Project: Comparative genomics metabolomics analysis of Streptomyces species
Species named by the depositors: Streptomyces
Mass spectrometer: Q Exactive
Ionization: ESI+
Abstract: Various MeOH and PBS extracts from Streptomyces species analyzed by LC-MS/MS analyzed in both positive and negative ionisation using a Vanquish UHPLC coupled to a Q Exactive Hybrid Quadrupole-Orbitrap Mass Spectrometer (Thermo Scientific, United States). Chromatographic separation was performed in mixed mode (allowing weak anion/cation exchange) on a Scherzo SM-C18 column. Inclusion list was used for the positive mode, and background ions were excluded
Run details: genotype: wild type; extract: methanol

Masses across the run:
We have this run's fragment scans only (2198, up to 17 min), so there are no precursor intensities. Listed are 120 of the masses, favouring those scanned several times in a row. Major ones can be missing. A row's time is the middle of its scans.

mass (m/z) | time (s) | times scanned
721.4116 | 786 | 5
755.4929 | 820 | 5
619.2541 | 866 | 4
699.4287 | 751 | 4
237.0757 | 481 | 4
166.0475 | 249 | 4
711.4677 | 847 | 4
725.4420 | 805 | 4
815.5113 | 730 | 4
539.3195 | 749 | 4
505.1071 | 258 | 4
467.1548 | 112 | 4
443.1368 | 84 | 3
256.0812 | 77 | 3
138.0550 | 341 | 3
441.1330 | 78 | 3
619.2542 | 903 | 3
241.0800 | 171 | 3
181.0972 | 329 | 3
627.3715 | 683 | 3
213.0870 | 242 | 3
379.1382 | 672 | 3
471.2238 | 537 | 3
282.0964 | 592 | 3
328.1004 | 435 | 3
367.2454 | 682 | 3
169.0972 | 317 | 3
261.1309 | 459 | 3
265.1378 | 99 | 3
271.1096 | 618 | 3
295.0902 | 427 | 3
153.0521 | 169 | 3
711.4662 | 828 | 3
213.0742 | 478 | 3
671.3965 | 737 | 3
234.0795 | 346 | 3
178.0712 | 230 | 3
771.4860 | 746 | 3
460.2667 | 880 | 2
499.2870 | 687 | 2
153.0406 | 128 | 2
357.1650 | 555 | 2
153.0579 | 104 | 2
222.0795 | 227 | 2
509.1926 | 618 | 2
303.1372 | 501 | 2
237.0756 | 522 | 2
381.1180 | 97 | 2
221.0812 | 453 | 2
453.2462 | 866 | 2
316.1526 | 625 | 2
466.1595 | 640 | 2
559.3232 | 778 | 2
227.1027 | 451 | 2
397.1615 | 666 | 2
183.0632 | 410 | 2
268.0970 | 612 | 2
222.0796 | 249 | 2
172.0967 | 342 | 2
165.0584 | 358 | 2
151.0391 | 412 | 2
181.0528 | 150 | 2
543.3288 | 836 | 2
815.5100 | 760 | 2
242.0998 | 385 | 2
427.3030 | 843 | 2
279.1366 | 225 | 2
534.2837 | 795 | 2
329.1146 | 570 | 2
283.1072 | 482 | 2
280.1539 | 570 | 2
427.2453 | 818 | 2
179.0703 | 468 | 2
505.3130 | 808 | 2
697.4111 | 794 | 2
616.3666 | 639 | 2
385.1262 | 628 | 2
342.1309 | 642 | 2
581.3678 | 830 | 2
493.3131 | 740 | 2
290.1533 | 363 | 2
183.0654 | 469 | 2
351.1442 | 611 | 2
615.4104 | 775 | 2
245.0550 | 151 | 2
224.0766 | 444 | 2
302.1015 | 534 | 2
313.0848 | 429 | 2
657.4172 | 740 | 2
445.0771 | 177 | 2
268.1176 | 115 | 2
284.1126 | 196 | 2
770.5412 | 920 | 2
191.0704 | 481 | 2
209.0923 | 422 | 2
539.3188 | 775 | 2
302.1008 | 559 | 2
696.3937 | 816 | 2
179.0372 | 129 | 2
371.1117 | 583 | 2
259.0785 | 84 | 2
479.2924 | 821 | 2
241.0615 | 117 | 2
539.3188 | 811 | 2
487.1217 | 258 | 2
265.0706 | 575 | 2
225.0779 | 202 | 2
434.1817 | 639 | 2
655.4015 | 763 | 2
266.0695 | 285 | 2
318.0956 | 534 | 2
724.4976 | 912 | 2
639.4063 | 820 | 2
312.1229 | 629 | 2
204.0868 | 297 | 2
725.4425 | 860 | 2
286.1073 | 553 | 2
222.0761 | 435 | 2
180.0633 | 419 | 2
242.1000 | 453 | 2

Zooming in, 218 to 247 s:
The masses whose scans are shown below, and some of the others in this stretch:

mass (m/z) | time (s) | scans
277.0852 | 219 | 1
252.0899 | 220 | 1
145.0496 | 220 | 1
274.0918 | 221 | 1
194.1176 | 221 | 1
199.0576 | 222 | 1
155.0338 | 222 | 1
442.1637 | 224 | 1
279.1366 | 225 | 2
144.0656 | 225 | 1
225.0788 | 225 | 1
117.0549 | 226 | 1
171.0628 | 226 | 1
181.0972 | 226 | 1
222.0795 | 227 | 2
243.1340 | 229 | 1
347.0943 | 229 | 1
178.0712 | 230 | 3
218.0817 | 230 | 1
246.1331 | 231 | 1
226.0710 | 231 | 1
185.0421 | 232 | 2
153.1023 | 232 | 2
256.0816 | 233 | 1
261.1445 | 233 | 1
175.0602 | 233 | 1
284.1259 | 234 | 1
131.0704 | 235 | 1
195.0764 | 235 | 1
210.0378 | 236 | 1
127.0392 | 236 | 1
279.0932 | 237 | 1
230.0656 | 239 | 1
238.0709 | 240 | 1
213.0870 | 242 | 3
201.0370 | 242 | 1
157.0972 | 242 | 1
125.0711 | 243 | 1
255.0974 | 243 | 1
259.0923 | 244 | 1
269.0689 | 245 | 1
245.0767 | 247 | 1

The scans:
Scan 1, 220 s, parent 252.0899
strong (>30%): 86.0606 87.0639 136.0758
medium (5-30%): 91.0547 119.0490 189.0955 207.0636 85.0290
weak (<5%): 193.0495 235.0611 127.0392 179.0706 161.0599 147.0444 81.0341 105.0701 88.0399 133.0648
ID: Low-mass fragments fit 136.0758 C8H10NO+, 119.0490 C8H7O+, 91.0547 C7H7+, 86.0606 C4H8NO+, 85.0290 C4H5O2+. Possible markers: 136.0758 (tyrosine immonium).

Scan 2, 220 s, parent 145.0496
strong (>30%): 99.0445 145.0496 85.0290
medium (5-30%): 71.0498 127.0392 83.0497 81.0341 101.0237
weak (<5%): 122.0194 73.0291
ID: Ion formula C6H9O4+; adduct and structure open. (p = 1.00).
Peaks: 71.0498: C4H7O+ (loss of C2H2O3); 81.0341: C5H5O+ (loss of CH2O2 + H2O); 83.0497: C5H7O+ (loss of CH2O3); 85.0290: C4H5O2+ (loss of C2H4O2); 99.0445: C5H7O2+ (loss of CH2O2); 101.0237: C4H5O3+ (loss of C2H4O); 127.0392: C6H7O3+ (loss of H2O); 145.0496: precursor

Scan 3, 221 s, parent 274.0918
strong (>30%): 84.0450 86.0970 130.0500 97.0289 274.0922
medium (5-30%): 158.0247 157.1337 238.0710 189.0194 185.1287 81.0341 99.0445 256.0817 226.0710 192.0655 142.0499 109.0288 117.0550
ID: Ion formula C11H16NO7+; adduct and structure open. (p = 0.98).
Peaks: 81.0341: C5H5O+; 84.0450: C4H6NO+; 86.0970: C5H12N+; 97.0289: C5H5O2+; 99.0445: C5H7O2+; 109.0288: C6H5O2+; 117.0550: C5H9O3+; 130.0500: C5H8NO3+; 142.0499: C6H8NO3+; 192.0655: C10H10NO3+; 226.0710: C10H12NO5+ (loss of CH4O2); 238.0710: C11H12NO5+ (loss of 2 H2O); 256.0817: C11H14NO6+ (loss of H2O); 274.0922: precursor

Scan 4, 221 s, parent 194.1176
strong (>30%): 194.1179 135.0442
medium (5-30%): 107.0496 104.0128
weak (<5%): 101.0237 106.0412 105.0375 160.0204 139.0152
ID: Ion formula C11H16NO2+; adduct and structure open. (p = 1.00).
Peaks: 107.0496: C7H7O+ (loss of C4H9NO); 135.0442: C8H7O2+ (loss of C3H9N); 194.1179: precursor

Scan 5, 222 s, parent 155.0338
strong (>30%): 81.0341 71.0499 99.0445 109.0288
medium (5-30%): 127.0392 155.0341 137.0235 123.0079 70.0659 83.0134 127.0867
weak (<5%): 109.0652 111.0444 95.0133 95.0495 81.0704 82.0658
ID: Formula C7H6O4, ion [M+H]+. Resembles patulin (C1(=O)C=C2C(=CCOC2O)O1) but not peak for peak; possibly an isomer. (Organoheterocyclic compounds / Pyrans).
Peaks: 71.0499: C4H7O+ (loss of C3O3); 81.0341: C5H5O+ (loss of C2H2O3); 83.0134: C4H3O2+ (loss of C3H4O2); 99.0445: C5H7O2+ (loss of C2O2); 109.0288: C6H5O2+ (loss of CH2O2); 127.0392: C6H7O3+ (loss of CO); 137.0235: C7H5O3+ (loss of H2O); 155.0341: precursor

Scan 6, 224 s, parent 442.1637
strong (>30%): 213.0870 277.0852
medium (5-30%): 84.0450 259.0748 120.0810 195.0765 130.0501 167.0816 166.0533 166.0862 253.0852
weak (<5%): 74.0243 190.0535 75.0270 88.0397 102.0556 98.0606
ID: Likely formula C19H27N3O7S ([M+H]+, ion C19H28N3O7S+). (p = 0.81).
Structure candidates for C19H27N3O7S [M+H]+, most likely first: CS(=O)CCC(NC(=O)CCC(N)C(=O)O)C(=O)NC(Cc1ccccc1)C(=O)O (in silico) (5%); CS(=O)CCC(N)C(=O)NC(CCC(=O)O)C(=O)NC(Cc1ccccc1)C(=O)O (in silico) (4%); CS(=O)CCC(NC(=O)C(N)CCC(=O)O)C(=O)NC(Cc1ccccc1)C(=O)O (in silico) (3%); something else (88%)
Peaks: 74.0243: C2H4NO2+; 84.0450: C4H6NO+; 120.0810: C8H10N+; 130.0501: C5H8NO3+; 166.0533: C5H12NO3S+; 166.0862: C9H12NO2+; 167.0816: C8H11N2O2+; 195.0765: C9H11N2O3+; 213.0870: C9H13N2O4+; 253.0852: C8H17N2O5S+; 259.0748: C10H15N2O4S+

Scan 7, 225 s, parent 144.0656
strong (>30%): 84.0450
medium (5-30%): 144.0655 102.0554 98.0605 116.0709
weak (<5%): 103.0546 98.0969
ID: Ion formula C6H10NO3+; adduct and structure open. (p = 0.99).
Peaks: 84.0450: C4H6NO+ (loss of C2H4O2); 98.0605: C5H8NO+ (loss of CH2O2); 102.0554: C4H8NO2+ (loss of C2H2O); 116.0709: C5H10NO2+ (loss of CO); 144.0655: precursor

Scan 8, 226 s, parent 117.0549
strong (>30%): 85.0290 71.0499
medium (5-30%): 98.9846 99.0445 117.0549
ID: Ion formula C5H9O3+; adduct and structure open. (p = 0.99).
Peaks: 71.0499: C4H7O+ (loss of CH2O2); 85.0290: C4H5O2+ (loss of CH4O); 99.0445: C5H7O2+ (loss of H2O); 117.0549: precursor

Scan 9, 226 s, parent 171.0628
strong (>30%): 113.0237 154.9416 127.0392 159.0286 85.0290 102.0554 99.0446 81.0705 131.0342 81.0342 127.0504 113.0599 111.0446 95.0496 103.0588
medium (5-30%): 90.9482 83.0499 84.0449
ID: Tentative composition C6H12NaO4+. A better scan would help confirm this.

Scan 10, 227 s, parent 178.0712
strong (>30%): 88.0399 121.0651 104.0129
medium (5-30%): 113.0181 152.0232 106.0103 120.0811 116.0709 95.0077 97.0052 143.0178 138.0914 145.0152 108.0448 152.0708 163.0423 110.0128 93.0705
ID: Low-mass fragments fit 116.0709 C5H10NO2+, 88.0399 C3H6NO2+.

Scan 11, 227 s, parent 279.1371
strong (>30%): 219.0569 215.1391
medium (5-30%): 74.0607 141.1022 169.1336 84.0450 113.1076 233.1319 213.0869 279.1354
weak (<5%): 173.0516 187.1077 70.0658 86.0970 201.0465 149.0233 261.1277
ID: Tentative composition C11H23N2O4S+. (p = 0.51).
Peaks: 70.0658: C4H8N+; 74.0607: C3H8NO+; 84.0450: C4H6NO+; 113.1076: C6H13N2+; 141.1022: C7H13N2O+; 169.1336: C9H17N2O+; 187.1077: C8H15N2O3+ (loss of C3H8OS); 215.1391: C10H19N2O3+ (loss of CH4OS); 233.1319: C10H21N2O2S+ (loss of CH2O2); 279.1354: precursor

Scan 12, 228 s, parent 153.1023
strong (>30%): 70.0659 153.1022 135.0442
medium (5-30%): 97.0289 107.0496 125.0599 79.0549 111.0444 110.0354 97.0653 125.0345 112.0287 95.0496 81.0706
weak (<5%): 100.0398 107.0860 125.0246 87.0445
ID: Likely formula C8H12N2O ([M+H]+, ion C8H13N2O+). (p = 0.83).
Structure candidates for C8H12N2O [M+H]+, most likely first: N-prop-2-ynylpyrrolidine-2-carboxamide, C#CCNC(=O)C1CCCN1 (20%); something else (80%)
Peaks: 70.0659: C4H8N+ (loss of C4H5NO); 79.0549: C6H7+ (loss of C2H6N2O); 81.0706: C6H9+ (loss of C2H4N2O); 95.0496: C6H7O+ (loss of C2H6N2); 97.0653: C6H9O+ (loss of C2H4N2); 107.0496: C7H7O+ (loss of CH6N2); 153.1022: precursor

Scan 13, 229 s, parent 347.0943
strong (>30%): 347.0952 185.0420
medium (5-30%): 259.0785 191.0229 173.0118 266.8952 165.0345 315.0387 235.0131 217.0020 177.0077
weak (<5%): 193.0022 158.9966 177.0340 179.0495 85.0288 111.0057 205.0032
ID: Tentative composition C12H20NaO10+.

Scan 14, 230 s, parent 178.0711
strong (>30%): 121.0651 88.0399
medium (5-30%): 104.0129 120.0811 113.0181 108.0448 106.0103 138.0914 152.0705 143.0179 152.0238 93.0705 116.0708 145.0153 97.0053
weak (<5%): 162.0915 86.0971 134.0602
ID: Tentative composition C6H12NO5+. This ion alone may not settle the call. Some main peaks are unassigned, so the spectrum may be mixed.

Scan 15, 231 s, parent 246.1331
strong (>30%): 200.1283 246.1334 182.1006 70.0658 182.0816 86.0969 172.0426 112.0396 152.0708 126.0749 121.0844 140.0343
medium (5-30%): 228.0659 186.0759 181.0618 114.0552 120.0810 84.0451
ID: Losses from the precursor: CH2O2 to 200.1283. Low-mass fragments fit 120.0810 C8H10N+, 114.0552 C5H8NO2+, 112.0396 C5H6NO2+, 86.0969 C5H12N+, 84.0451 C4H6NO+, 70.0658 C4H8N+. Possible markers: 120.0810 (phenylalanine immonium), 86.0969 (leucine or isoleucine immonium), 84.0451 (glutamate or glutamine fragment).

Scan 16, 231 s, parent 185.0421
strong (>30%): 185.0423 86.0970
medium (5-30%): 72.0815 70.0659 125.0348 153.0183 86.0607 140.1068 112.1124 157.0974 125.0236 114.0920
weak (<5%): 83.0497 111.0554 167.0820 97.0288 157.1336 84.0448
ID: Low-mass fragments fit 125.0348 C5H5N2O2+, 111.0554 C5H7N2O+, 83.0497 C5H7O+.

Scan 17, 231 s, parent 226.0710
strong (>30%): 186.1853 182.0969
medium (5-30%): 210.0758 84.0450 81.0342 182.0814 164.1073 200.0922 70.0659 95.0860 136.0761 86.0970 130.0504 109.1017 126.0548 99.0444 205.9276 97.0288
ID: Tentative composition C10H12NO5+.

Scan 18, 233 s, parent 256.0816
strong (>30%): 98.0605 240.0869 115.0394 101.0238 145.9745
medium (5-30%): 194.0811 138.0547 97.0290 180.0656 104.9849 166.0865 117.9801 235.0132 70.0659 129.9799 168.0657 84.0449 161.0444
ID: Tentative composition C11H14NO6+. (p = 0.87).
Structure candidates for C11H13NO6 [M+H]+, most likely first: Diroximel, COC(=O)C=CC(=O)OCCN1C(=O)CCC1=O (25%); ribosylnicotinic acid, O=C([O-])c1ccc[n+](C2OC(CO)C(O)C2O)c1 (15%); something else (60%)
Peaks: 70.0659: C4H8N+; 84.0449: C4H6NO+; 97.0290: C5H5O2+; 98.0605: C5H8NO+; 101.0238: C4H5O3+; 115.0394: C5H7O3+; 138.0547: C7H8NO2+; 161.0444: C6H9O5+ (loss of C5H5NO); 166.0865: C9H12NO2+ (loss of C2H2O4); 168.0657: C8H10NO3+ (loss of C3H4O3); 180.0656: C9H10NO3+ (loss of C2H4O3); 194.0811: C10H12NO3+ (loss of CH2O3)

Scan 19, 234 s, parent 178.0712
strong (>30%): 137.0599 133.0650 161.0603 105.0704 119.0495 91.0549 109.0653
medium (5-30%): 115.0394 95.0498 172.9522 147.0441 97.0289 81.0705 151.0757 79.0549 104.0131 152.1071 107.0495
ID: Tentative composition C6H12NO5+. This ion alone may not settle the call. Some main peaks are unassigned, so the spectrum may be mixed.

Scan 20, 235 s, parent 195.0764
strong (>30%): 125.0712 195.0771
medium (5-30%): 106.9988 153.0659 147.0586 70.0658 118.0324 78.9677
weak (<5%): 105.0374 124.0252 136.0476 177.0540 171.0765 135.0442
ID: Tentatively O=C(O)CC1NC(=O)C2CCCN2C1=O or a related isomer (C9H12N2O4, [M+H-H2O]+). A better scan would help confirm this. (p = 0.55).
Peaks: 70.0658: C4H8N+; 125.0712: C6H9N2O+ (loss of C3H2O2); 153.0659: C7H9N2O2+ (loss of C2H2O); 195.0771: precursor

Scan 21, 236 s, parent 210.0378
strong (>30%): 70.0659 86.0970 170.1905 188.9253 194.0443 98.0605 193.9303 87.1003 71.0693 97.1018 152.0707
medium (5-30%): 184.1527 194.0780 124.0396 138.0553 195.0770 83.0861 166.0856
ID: Low-mass fragments fit 138.0553 C7H8NO2+, 124.0396 C6H6NO2+, 98.0605 C5H8NO+, 70.0659 C4H8N+. Possible markers: 70.0659 (proline immonium).

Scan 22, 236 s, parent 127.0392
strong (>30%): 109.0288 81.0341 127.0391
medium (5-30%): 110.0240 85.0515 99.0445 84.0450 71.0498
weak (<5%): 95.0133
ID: Ion formula C6H7O3+; adduct and structure open. (p = 1.00).
Peaks: 71.0498: C4H7O+ (loss of C2O2); 81.0341: C5H5O+ (loss of CH2O2); 99.0445: C5H7O2+ (loss of CO); 109.0288: C6H5O2+ (loss of H2O); 127.0391: precursor

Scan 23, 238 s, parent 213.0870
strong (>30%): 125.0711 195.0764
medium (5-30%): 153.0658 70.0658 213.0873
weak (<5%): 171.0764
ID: Tentatively O=C(O)CC1NC(=O)C2CCCN2C1=O or a related isomer (C9H12N2O4, [M+H]+). (p = 0.57). Class: Carboxylic acids and derivatives.
Peaks: 70.0658: C4H8N+; 125.0711: C6H9N2O+ (loss of C3H4O3); 153.0658: C7H9N2O2+ (loss of C2H4O2); 195.0764: C9H11N2O3+ (loss of H2O); 213.0873: precursor

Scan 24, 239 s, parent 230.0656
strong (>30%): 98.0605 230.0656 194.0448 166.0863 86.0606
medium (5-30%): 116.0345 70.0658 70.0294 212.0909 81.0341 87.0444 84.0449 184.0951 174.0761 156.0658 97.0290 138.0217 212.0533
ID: Likely formula C9H11NO6 ([M+H]+, ion C9H12NO6+). A better scan would help confirm this. (p = 0.78).
Structure candidates for C9H11NO6 [M+H]+, most likely first: Showdomycin, O=C1C=C(C2OC(CO)C(O)C2O)C(=O)N1 (38%); COC1=CC(=O)NC(=O)C1(O)CC(=O)CO (in silico) (3%); something else (59%)
Peaks: 70.0294: C3H4NO+; 70.0658: C4H8N+; 81.0341: C5H5O+; 84.0449: C4H6NO+; 86.0606: C4H8NO+; 87.0444: C4H7O2+; 97.0290: C5H5O2+; 98.0605: C5H8NO+; 116.0345: C4H6NO3+; 156.0658: C7H10NO3+ (loss of C2H2O3); 174.0761: C7H12NO4+ (loss of C2O2); 194.0448: C9H8NO4+ (loss of 2 H2O); 230.0656: precursor

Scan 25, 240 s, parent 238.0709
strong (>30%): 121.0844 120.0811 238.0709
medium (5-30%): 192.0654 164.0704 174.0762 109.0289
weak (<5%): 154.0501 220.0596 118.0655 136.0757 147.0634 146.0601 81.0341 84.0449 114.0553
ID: Tentative composition C11H12NO5+.

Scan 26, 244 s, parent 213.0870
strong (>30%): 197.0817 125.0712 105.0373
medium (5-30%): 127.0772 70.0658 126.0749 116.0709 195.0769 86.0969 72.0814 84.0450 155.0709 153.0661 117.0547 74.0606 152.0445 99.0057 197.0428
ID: Tentative composition C9H13N2O4+.

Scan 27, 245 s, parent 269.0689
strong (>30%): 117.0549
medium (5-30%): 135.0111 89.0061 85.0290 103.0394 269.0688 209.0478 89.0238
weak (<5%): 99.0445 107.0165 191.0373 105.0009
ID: Losses from the precursor: C6H12O6 to 89.0061. Formula candidates: C9H17O7S+, score 0.77; C11H14N2O4P+, score 0.15. Assuming C9H17O7S+: fragment formulas: 209.0478 C7H13O5S+, 135.0111 C4H7O3S+, 117.0549 C5H9O3+, 107.0165 C3H7O2S+, 103.0394 C4H7O3+, 99.0445 C5H7O2+, 89.0238 C3H5O3+, 89.0061 C3H5OS+, 85.0290 C4H5O2+.

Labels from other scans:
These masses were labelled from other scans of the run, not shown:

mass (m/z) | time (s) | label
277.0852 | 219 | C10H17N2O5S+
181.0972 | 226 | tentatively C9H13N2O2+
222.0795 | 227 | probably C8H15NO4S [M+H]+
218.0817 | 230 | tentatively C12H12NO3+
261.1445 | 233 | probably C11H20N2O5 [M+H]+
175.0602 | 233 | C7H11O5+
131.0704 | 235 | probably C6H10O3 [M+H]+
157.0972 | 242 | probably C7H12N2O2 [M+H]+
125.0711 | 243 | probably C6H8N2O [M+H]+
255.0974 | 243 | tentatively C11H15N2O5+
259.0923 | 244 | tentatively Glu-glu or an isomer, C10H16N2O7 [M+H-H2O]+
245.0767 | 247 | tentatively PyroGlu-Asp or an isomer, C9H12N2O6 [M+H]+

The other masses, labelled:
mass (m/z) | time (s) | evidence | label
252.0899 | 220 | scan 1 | no label
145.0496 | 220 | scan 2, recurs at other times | C6H9O4+ (perhaps background, or a peak's tail)
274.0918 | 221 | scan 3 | C11H16NO7+
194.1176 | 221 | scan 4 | C11H16NO2+
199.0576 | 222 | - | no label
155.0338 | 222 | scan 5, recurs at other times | tentatively patulin or an isomer, C7H6O4 [M+H]+ (perhaps background, or a peak's tail)
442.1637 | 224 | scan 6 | probably C19H27N3O7S [M+H]+
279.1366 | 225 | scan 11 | tentatively C11H23N2O4S+
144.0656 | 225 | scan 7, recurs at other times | C6H10NO3+ (perhaps background, or a peak's tail)
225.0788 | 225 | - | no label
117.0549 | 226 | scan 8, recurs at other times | C5H9O3+ (perhaps background, or a peak's tail)
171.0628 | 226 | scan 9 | tentatively C6H12NaO4+
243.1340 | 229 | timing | probably [M+H-H2O]+ of the molecule that gives 261.1445 (C11H20N2O5)
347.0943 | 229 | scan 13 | tentatively C12H20NaO10+
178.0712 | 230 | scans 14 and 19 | tentatively C6H12NO5+ (the spectrum may be mixed)
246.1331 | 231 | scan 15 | no label
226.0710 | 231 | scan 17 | tentatively C10H12NO5+
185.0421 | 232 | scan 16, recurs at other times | no label (perhaps background, or a peak's tail)
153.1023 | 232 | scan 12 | probably C8H12N2O [M+H]+
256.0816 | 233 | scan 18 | tentatively C11H14NO6+
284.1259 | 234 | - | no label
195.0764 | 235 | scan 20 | tentatively O=C(O)CC1NC(=O)C2CCCN2C1=O or an isomer, C9H12N2O4 [M+H-H2O]+
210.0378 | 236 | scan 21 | no label
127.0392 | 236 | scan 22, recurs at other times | C6H7O3+ (perhaps background, or a peak's tail)
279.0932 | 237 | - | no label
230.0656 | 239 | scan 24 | probably C9H11NO6 [M+H]+
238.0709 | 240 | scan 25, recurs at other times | tentatively C11H12NO5+ (perhaps background, or a peak's tail)
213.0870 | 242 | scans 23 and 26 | tentatively O=C(O)CC1NC(=O)C2CCCN2C1=O or an isomer, C9H12N2O4 [M+H]+
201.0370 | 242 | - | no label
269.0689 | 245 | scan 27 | no label

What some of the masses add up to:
- At 233 s, 2 masses probably come from one molecule, C11H20N2O5: 261.1445 [M+H]+ and 243.1340 [M+H-H2O]+.